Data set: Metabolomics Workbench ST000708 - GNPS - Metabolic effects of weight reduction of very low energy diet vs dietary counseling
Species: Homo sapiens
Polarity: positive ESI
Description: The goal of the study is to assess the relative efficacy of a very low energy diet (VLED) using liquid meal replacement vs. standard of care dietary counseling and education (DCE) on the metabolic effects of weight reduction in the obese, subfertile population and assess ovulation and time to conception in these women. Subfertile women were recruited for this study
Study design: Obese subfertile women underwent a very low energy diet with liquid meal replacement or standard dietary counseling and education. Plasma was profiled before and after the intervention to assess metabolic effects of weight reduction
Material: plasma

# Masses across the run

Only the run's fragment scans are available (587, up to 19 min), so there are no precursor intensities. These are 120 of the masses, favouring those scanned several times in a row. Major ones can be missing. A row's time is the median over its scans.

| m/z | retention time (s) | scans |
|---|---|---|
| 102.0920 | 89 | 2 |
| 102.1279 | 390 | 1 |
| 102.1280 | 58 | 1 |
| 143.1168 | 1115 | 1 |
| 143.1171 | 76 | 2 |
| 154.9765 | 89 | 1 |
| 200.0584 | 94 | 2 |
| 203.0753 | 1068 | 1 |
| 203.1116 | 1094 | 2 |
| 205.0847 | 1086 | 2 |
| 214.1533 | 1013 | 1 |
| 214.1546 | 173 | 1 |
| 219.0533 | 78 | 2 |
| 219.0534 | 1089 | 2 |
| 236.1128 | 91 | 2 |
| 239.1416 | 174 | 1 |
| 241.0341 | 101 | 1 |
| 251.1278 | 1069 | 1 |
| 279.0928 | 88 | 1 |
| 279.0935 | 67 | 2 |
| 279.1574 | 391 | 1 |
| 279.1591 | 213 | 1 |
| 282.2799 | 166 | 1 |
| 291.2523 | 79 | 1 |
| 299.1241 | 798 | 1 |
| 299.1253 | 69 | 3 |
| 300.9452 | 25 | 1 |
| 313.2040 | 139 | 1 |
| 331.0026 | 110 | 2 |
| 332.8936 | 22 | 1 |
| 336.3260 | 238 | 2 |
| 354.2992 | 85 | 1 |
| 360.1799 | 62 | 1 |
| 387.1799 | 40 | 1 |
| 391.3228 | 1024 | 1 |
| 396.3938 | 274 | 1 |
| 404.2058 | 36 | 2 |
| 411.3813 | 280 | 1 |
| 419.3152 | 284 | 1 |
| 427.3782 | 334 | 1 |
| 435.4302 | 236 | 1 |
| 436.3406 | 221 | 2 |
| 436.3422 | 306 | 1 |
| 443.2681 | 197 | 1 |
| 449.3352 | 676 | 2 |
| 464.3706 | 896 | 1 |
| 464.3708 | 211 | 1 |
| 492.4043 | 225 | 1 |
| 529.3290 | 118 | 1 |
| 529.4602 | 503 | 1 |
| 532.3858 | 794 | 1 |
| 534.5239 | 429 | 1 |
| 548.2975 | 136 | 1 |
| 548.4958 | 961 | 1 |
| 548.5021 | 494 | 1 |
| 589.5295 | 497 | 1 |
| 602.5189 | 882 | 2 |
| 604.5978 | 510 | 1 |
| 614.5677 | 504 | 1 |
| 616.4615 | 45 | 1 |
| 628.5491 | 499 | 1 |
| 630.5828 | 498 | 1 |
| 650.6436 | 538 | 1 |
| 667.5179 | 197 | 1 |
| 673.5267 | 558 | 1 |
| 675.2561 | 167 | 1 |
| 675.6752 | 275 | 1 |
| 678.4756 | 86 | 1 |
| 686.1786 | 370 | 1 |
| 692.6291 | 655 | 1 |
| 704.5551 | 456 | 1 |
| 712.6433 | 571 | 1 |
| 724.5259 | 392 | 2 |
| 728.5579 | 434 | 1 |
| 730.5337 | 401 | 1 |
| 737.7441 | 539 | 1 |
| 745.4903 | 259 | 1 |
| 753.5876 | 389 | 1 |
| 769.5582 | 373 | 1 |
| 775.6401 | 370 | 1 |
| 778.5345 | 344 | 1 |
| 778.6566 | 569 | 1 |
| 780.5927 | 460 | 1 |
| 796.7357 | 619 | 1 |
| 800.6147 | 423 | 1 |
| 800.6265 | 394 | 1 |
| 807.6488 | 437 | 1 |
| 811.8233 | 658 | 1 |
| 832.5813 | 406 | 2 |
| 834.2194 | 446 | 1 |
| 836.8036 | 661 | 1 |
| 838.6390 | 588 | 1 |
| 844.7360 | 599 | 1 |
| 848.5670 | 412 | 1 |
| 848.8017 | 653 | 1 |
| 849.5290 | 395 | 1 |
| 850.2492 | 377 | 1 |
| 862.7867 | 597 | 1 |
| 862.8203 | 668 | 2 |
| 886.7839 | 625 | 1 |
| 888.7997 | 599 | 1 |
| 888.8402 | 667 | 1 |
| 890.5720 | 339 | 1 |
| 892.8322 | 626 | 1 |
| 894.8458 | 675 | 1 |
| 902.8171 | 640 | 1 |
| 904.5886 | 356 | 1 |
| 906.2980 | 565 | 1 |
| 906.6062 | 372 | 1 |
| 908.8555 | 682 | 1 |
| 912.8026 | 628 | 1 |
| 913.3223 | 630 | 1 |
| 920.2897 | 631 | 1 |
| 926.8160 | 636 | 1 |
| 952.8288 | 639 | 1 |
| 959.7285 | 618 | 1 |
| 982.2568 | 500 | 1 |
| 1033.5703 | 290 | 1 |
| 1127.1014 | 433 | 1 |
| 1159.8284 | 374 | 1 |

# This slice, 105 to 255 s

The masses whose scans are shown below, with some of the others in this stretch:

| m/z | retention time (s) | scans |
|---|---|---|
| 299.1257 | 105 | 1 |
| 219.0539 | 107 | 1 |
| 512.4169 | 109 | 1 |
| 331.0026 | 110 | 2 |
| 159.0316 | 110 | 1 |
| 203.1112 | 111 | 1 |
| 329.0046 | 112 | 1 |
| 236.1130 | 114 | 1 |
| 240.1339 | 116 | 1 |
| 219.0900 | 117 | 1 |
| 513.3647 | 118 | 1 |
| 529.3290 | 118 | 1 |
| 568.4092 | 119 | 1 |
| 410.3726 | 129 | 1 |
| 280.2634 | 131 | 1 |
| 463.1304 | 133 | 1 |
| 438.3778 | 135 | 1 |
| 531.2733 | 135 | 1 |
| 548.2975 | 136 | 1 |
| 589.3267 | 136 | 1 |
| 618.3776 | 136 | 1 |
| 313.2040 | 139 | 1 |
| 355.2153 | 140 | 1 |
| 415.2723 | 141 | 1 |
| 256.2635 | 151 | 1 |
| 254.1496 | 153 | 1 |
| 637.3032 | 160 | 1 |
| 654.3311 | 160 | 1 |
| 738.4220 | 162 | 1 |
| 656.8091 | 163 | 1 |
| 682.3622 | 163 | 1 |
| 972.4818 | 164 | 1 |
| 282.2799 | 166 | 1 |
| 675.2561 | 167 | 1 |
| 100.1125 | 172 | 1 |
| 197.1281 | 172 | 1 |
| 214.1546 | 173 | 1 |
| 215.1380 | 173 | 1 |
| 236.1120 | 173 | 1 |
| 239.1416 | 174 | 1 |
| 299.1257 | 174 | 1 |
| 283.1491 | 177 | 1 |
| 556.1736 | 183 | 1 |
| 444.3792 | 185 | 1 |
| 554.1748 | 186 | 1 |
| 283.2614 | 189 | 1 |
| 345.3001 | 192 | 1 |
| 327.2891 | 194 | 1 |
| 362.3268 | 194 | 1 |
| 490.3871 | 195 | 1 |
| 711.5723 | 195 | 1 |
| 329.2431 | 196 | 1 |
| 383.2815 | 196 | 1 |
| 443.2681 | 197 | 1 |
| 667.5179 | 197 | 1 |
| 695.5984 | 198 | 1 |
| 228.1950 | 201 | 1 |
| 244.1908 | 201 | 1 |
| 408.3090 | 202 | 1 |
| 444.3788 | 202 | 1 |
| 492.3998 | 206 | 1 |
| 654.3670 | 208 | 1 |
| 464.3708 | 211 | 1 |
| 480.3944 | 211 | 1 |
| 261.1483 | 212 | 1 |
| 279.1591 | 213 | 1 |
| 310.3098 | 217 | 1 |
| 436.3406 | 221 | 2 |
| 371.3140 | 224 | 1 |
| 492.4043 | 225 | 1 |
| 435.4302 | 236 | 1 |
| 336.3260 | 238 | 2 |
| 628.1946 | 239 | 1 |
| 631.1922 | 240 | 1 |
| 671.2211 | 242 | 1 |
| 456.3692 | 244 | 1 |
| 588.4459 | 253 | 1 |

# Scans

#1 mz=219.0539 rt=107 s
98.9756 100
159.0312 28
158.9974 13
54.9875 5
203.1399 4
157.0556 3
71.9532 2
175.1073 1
Reads as metal adduct ion.

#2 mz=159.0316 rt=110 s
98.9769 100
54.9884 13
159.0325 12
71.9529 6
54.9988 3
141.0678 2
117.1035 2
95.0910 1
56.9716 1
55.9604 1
Reads as inorganic or metal-containing ion.

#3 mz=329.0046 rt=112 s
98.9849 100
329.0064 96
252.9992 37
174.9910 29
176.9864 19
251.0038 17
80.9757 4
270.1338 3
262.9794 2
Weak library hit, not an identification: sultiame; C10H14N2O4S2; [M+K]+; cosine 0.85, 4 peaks.

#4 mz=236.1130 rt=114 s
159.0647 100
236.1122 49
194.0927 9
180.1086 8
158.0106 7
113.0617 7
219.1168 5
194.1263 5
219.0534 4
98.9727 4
Likely triacetin, CC(=O)OCC(COC(C)=O)OC(C)=O or a close isomer (C9H14O6, [M+NH4]+).
Structure candidates for C9H14O6 [M+NH4]+, most likely first:
- triacetin, CC(=O)OCC(COC(C)=O)OC(C)=O (0.40)
- not listed (0.60)
Peak formulas, by exact mass:
- m/z 236.1122 C9H18NO6+ precursor
- m/z 159.0647 C7H11O4+ (loss of C2H7NO2)

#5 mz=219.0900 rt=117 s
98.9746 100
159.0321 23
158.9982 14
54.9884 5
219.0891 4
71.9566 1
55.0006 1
Reads as metal adduct ion.

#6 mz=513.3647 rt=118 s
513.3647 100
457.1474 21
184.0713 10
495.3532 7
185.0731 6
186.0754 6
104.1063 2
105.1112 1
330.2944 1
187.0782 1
Mass differences fit H2O to 495.3532. Small ions: 104.1063 C5H14NO+.

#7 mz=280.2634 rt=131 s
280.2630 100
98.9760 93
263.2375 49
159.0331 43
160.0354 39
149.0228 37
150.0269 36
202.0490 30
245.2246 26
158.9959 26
Ion formula probably C18H34NO+. Much of the strong signal is not assigned to this ion.

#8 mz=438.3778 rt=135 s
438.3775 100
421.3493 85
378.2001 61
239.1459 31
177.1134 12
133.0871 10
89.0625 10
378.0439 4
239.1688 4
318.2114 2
Ion formula probably C23H52NO6+. A better scan would help confirm this.

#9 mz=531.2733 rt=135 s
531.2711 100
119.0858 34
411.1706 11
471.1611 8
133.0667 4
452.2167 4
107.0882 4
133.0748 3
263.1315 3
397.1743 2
Ion formula probably C33H39O6+. This ion alone may not settle the call.
Peak formulas, by exact mass:
- m/z 531.2711 C33H39O6+ precursor
- m/z 452.2167 C27H32O6+•
- m/z 119.0858 C9H11+

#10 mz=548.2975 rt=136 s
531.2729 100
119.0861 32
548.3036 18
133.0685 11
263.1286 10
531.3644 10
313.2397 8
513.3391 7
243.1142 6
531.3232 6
C33H42NO6+; most likely C33H38O6 as [M+NH4]+. No structure assigned.
Peak formulas, by exact mass:
- m/z 548.3036 C33H42NO6+ precursor
- m/z 531.2729 C33H39O6+ (loss of NH3)
- m/z 263.1286 C15H19O4+
- m/z 119.0861 C9H11+

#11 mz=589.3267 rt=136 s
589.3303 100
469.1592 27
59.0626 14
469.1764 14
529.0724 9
Ion formula probably C35H45N2O6+. This ion alone may not settle the call.

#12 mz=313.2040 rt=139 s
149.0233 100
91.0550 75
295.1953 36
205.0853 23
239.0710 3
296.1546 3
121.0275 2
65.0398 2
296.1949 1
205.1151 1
Mass differences fit H2O to 295.1953. Small ions: 91.0550 C7H7+.

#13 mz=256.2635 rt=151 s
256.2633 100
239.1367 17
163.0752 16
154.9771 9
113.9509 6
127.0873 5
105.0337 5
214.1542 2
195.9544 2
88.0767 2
Ion formula probably C16H34NO+. This spectrum alone may not be enough to confirm it.

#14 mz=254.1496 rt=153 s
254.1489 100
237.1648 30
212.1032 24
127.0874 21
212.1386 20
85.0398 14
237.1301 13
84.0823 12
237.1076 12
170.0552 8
Mass differences fit C2H2O to 212.1386, C3H6 to 212.1032. Small ions: 170.0552 C6H8N3O3+, 127.0874 C6H11N2O+, 85.0398 C3H5N2O+.

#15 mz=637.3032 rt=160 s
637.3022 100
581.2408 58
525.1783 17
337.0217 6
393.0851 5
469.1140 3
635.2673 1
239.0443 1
Ion formula probably C33H51O8P2+. This ion alone may not settle the call.
Peak formulas, by exact mass:
- m/z 637.3022 C33H51O8P2+ precursor
- m/z 581.2408 C29H43O8P2+ (loss of C4H8)
- m/z 525.1783 C25H35O8P2+ (loss of C8H16)
- m/z 393.0851 C15H23O8P2+

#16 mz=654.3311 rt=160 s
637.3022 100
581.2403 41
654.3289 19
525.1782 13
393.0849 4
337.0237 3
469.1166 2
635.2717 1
Tentatively CC(C)(C)c1ccc(OP2(=O)OCC3(CO2)COP(=O)(Oc2ccc(C(C)(C)C)cc2C(C)(C)C)OC3)c(C(C)(C)C)c1 (C33H50O8P2, [M+NH4]+).
Structure candidates for C33H50O8P2 [M+NH4]+, most likely first:
- CC(C)(C)c1ccc(OP2(=O)OCC3(CO2)COP(=O)(Oc2ccc(C(C)(C)C)cc2C(C)(C)C)OC3)c(C(C)(C)C)c1 (0.63)
- not listed (0.37)
Peak formulas, by exact mass:
- m/z 654.3289 C33H54NO8P2+ precursor
- m/z 637.3022 C33H51O8P2+ (loss of NH3)
- m/z 581.2403 C29H43O8P2+ (loss of C4H11N)
- m/z 525.1782 C25H35O8P2+ (loss of C8H19N)

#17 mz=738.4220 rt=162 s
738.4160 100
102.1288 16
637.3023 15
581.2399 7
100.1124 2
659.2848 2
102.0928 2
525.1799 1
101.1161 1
Small ions: 102.1288 C6H16N+, 100.1124 C6H14N+.

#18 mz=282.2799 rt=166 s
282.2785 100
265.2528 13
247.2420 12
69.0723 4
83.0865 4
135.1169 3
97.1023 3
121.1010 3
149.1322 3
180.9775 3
Composition C18H36NO+; not identified further. Likely class: Fatty Acyls.
Peak formulas, by exact mass:
- m/z 282.2785 C18H36NO+ precursor
- m/z 265.2528 C18H33O+ (loss of NH3)
- m/z 247.2420 C18H31+ (loss of H2O + NH3)
- m/z 149.1322 C11H17+
- m/z 135.1169 C10H15+
- m/z 121.1010 C9H13+
- m/z 97.1023 C7H13+ (loss of C11H23NO)
- m/z 83.0865 C6H11+ (loss of C12H25NO)

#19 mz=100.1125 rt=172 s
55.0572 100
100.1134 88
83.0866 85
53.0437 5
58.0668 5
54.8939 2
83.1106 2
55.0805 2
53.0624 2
Composition C6H14N+; not identified further.

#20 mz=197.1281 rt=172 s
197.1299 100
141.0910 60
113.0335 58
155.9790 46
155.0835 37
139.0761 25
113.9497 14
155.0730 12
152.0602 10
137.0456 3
Ion formula probably C10H17N2O2+. A better scan would help confirm this.
Peak formulas, by exact mass:
- m/z 197.1299 C10H17N2O2+ precursor
- m/z 141.0910 C8H13O2+ (loss of C2H4N2)
- m/z 139.0761 C8H11O2+ (loss of C2H6N2)
- m/z 113.0335 C4H5N2O2+ (loss of C6H12)

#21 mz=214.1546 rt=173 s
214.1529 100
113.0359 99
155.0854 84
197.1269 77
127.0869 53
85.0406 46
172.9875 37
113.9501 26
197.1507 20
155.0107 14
Small ions: 85.0406 C3H5N2O+.

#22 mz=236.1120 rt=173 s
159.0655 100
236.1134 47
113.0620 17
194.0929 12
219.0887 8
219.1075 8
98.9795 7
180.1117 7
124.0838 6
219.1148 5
[M+NH4]+ of C9H14O6, probably triacetin, CC(=O)OCC(COC(C)=O)OC(C)=O. A better scan would help confirm this.
Structure candidates for C9H14O6 [M+NH4]+, most likely first:
- triacetin, CC(=O)OCC(COC(C)=O)OC(C)=O (0.75)
- not listed (0.25)
Peak formulas, by exact mass:
- m/z 236.1134 C9H18NO6+ precursor
- m/z 159.0655 C7H11O4+ (loss of C2H7NO2)

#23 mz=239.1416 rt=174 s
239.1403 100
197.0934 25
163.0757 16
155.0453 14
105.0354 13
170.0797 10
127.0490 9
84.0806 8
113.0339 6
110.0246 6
Small ions: 110.0246 C5H4NO2+.

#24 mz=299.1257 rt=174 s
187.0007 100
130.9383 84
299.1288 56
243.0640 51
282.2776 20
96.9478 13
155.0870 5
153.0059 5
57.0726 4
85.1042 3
C12H28O2PS2+; most likely C12H27O2PS2 as [M+H]+. No structure assigned.
Structure candidates for C12H27O2PS2 [M+H]+, most likely first:
- 1-bis(butylsulfanyl)phosphoryloxybutane, CCCCOP(=O)(SCCCC)SCCCC (0.08)
- CC(C)COP(=O)(SCC(C)C)SCC(C)C (0.08)
- 2-bis(butan-2-ylsulfanyl)phosphoryloxybutane, CCC(C)OP(=O)(SC(C)CC)SC(C)CC (0.03)
- not listed (0.81)
Peak formulas, by exact mass:
- m/z 299.1288 C12H28O2PS2+ precursor
- m/z 243.0640 C8H20O2PS2+ (loss of C4H8)
- m/z 187.0007 C4H12O2PS2+ (loss of C8H16)
- m/z 130.9383 H4O2PS2+ (loss of C12H24)

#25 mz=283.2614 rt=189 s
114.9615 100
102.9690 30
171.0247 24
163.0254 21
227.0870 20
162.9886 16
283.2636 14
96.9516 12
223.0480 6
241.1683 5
Ion formula probably C18H35O2+. Much of the strong signal is not assigned to this ion.

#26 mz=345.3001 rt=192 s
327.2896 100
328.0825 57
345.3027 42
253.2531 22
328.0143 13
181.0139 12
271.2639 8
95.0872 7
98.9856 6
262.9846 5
C20H41O4+; most likely C20H40O4 as [M+H]+. No structure assigned. A better scan would help confirm this.
Peak formulas, by exact mass:
- m/z 345.3027 C20H41O4+ precursor
- m/z 327.2896 C20H39O3+ (loss of H2O)
- m/z 271.2639 C17H35O2+ (loss of C3H6O2)
- m/z 253.2531 C17H33O+ (loss of C3H8O3)

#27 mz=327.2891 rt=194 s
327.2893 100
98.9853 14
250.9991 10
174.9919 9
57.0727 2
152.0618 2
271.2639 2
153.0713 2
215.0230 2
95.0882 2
Elutes with scan 26, and together they fit one molecule, C20H40O4, as [M+H]+ there and [M+H-H2O]+ here. So this ion is probably C20H39O3+.

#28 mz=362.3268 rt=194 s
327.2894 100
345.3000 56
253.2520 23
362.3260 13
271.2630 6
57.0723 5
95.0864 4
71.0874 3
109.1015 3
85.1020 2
Elutes with scan 26, and the two masses fit one molecule, C20H40O4, as [M+H]+ there and [M+NH4]+ here. Probably MG 17:0, C20H40O4, as [M+NH4]+.
Peak formulas, by exact mass:
- m/z 362.3260 C20H44NO4+ precursor
- m/z 345.3000 C20H41O4+ (loss of NH3)
- m/z 327.2894 C20H39O3+ (loss of H2O + NH3)
- m/z 271.2630 C17H35O2+ (loss of C3H9NO2)
- m/z 253.2520 C17H33O+

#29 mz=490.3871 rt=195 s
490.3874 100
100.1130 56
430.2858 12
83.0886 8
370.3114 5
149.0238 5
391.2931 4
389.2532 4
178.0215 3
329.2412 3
Ion formula probably C30H52NO4+. A better scan would help confirm this.
Peak formulas, by exact mass:
- m/z 490.3874 C30H52NO4+ precursor
- m/z 370.3114 C25H40NO+ (loss of C5H12O3)
- m/z 149.0238 C8H5O3+
- m/z 100.1130 C6H14N+

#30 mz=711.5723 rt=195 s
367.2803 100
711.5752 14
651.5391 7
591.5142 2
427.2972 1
Appears at about the same time as scan 28, and the two masses fit one molecule, C20H40O4, as [M+NH4]+ there and [2M+Na]+ here. Probably MG 17:0, C20H40O4, as [2M+Na]+. This ion alone may not settle the call.
Peak formulas, by exact mass:
- m/z 711.5752 C40H80NaO8+ precursor
- m/z 367.2803 C20H40NaO4+

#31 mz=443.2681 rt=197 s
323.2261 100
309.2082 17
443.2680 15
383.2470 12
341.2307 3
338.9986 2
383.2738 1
Mass differences fit C2H4O2 to 383.2470. Ranked ion formulas (unconfirmed): C29H35N2O2+ 0.36.

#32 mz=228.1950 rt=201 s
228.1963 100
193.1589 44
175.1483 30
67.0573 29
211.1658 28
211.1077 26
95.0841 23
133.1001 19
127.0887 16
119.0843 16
Mass differences fit H2O + NH3 to 193.1589.

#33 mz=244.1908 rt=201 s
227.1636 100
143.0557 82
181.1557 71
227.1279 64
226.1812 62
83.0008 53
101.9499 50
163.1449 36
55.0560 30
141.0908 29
Mass differences fit NH3 to 227.1636, H2O to 226.1812.

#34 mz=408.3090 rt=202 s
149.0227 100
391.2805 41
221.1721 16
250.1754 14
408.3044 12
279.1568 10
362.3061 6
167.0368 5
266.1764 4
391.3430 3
C24H42NO4+; most likely C24H38O4 as [M+NH4]+. No structure assigned.
Peak formulas, by exact mass:
- m/z 362.3061 C23H40NO2+ (loss of CH2O2)
- m/z 266.1764 C15H24NO3+ (loss of C9H18O)
- m/z 149.0227 C8H5O3+

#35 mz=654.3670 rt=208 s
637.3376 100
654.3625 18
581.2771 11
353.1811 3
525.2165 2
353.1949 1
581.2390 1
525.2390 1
Ranked ion formulas (unconfirmed): C34H56NO9S+ 0.36.

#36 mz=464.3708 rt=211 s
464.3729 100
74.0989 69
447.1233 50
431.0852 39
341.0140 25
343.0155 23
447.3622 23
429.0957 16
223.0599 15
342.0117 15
Ion formula probably C28H50NO4+. A better scan would help confirm this. Much of the strong signal is not assigned to this ion.

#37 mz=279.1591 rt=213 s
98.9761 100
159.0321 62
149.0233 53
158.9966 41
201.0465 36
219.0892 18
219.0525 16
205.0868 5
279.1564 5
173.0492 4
Reads as calcium adduct ion (CaC10H27N2O4+).

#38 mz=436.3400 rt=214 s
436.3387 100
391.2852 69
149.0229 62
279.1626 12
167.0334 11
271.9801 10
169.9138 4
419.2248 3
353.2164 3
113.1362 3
Ion formula probably C26H46NO4+. A better scan would help confirm this.
Structure candidates for C26H42O4 [M+NH4]+, most likely first:
- 2-octadecoxycarbonylbenzoic acid, CCCCCCCCCCCCCCCCCCOC(=O)c1ccccc1C(=O)O (0.11)
- Dinonyl phthalate, CCCCCCCCCOC(=O)c1ccccc1C(=O)OCCCCCCCCC (0.10)
- Octyl decyl phthalate, CCCCCCCCCCOC(=O)c1ccccc1C(=O)OCCCCCCCC (0.05)
- 1-O-heptyl 2-O-undecyl benzene-1,2-dicarboxylate, CCCCCCCCCCCOC(=O)c1ccccc1C(=O)OCCCCCCC (0.03)
- not listed (0.71)
Peak formulas, by exact mass:
- m/z 436.3387 C26H46NO4+ precursor
- m/z 391.2852 C24H39O4+ (loss of C2H7N)
- m/z 167.0334 C8H7O4+
- m/z 149.0229 C8H5O3+

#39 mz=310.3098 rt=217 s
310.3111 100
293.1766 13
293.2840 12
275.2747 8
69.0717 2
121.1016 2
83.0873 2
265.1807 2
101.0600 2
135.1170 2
Composition C20H40NO+; not identified further.
Peak formulas, by exact mass:
- m/z 310.3111 C20H40NO+ precursor
- m/z 293.2840 C20H37O+ (loss of NH3)
- m/z 275.2747 C20H35+ (loss of H2O + NH3)
- m/z 135.1170 C10H15+
- m/z 121.1016 C9H13+

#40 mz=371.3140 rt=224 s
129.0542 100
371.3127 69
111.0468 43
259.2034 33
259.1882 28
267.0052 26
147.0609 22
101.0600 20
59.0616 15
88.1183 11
Composition C22H43O4+; not identified further. A better scan would help confirm this.

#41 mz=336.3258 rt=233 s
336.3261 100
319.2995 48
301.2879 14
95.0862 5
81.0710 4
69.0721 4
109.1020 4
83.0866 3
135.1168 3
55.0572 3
Composition C22H42NO+; not identified further.
Peak formulas, by exact mass:
- m/z 336.3261 C22H42NO+ precursor
- m/z 319.2995 C22H39O+ (loss of NH3)
- m/z 301.2879 C22H37+ (loss of H2O + NH3)
- m/z 135.1168 C10H15+
- m/z 109.1020 C8H13+
- m/z 95.0862 C7H11+
- m/z 83.0866 C6H11+
- m/z 81.0710 C6H9+

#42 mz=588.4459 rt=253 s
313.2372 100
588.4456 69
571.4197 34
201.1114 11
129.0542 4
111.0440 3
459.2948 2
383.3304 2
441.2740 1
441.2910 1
Ion formula probably C32H62NO8+.
Peak formulas, by exact mass:
- m/z 588.4456 C32H62NO8+ precursor
- m/z 571.4197 C32H59O8+ (loss of NH3)
- m/z 313.2372 C18H33O4+
- m/z 201.1114 C10H17O4+
- m/z 129.0542 C6H9O3+

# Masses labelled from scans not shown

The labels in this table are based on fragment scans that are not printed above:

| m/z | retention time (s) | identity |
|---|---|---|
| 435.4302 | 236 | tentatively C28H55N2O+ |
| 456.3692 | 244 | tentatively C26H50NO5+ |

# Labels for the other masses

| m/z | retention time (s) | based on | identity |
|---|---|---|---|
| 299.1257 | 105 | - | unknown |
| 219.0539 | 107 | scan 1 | probably a metal adduct ion |
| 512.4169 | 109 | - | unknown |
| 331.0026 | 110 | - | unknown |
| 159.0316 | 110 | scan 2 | probably an inorganic or metal-containing ion |
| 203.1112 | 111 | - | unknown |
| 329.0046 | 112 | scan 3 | unknown |
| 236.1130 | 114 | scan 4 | likely triacetin or an isomer, C9H14O6 [M+NH4]+ |
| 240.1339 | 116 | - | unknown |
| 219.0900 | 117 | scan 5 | probably a metal adduct ion |
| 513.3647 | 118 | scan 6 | unknown |
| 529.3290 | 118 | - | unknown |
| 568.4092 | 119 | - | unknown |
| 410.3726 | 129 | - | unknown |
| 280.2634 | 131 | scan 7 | tentatively C18H34NO+ (the spectrum may be mixed) |
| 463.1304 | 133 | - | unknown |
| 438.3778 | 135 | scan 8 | tentatively C23H52NO6+ |
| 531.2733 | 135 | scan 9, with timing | probably [M+H]+ of the molecule that gives 548.2975 (C33H38O6) |
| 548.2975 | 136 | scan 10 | probably C33H38O6 [M+NH4]+ |
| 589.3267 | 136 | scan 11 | tentatively C35H45N2O6+ |
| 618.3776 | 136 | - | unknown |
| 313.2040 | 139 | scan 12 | unknown |
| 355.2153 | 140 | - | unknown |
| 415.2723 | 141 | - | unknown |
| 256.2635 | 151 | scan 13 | tentatively C16H34NO+ |
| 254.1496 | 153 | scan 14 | unknown |
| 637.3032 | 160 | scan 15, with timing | probably [M+H]+ of the molecule that gives 654.3311 (C33H50O8P2), usually a lab contaminant |
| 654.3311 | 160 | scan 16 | tentatively CC(C)(C)c1ccc(OP2(=O)OCC3(CO2)COP(=O)(Oc2ccc(C(C)(C)C)cc2C(C)(C)C)OC3)c(C(C)(C)C)c1, C33H50O8P2 [M+NH4]+, usually a lab contaminant |
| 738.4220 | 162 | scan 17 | unknown |
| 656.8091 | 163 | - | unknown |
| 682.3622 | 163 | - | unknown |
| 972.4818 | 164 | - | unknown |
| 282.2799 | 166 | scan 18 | C18H36NO+ |
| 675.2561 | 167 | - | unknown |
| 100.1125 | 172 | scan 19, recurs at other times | probably C6H14N+ (perhaps background, or a peak's tail) |
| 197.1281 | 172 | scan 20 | tentatively C10H17N2O2+ |
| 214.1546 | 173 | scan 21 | unknown |
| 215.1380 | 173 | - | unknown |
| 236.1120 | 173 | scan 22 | likely triacetin, C9H14O6 [M+NH4]+ |
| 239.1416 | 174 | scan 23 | unknown |
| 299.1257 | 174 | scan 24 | probably C12H27O2PS2 [M+H]+ |
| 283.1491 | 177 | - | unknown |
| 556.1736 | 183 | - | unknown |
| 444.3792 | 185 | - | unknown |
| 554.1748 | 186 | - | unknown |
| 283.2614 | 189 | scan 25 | tentatively C18H35O2+ (the spectrum may be mixed) |
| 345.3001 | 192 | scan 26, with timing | probably [M+H]+ of the molecule that gives 362.3268 (likely MG 17:0) |
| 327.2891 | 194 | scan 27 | tentatively C20H39O3+ |
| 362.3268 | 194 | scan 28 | likely MG 17:0, C20H40O4 [M+NH4]+ |
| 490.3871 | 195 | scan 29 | tentatively C30H52NO4+ |
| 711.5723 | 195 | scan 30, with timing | probably [2M+Na]+ of the molecule that gives 362.3268 (likely MG 17:0) |
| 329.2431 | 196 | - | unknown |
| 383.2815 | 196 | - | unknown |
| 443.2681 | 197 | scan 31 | unknown |
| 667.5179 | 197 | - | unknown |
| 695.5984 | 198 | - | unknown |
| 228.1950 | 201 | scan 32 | unknown |
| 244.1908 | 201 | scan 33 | unknown |
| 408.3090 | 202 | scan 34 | probably C24H38O4 [M+NH4]+ |
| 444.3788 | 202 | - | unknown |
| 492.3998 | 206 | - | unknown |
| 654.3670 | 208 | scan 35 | unknown |
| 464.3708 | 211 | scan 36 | tentatively C28H50NO4+ (the spectrum may be mixed) |
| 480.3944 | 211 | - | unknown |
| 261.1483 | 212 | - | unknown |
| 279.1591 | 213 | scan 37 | probably a calcium adduct ion |
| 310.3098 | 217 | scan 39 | C20H40NO+ |
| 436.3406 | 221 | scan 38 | tentatively C26H46NO4+ |
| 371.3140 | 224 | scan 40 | probably C22H43O4+ |
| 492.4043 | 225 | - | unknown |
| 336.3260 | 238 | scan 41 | C22H42NO+ |
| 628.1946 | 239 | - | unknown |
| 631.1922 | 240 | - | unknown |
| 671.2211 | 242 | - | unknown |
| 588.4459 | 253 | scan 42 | tentatively C32H62NO8+ |

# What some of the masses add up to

- At 136 s, 2 masses probably come from one molecule, C33H38O6: 548.2975 [M+NH4]+ and 531.2733 [M+H]+.
- At 160 s, 2 masses probably come from one molecule, tentatively CC(C)(C)c1ccc(OP2(=O)OCC3(CO2)COP(=O)(Oc2ccc(C(C)(C)C)cc2C(C)(C)C)OC3)c(C(C)(C)C)c1 (C33H50O8P2), usually a lab contaminant: 654.3311 [M+NH4]+ and 637.3032 [M+H]+.
- At 194 s, 3 masses probably come from one molecule, likely MG 17:0 (C20H40O4): 362.3268 [M+NH4]+, 345.3001 [M+H]+ and 711.5723 [2M+Na]+.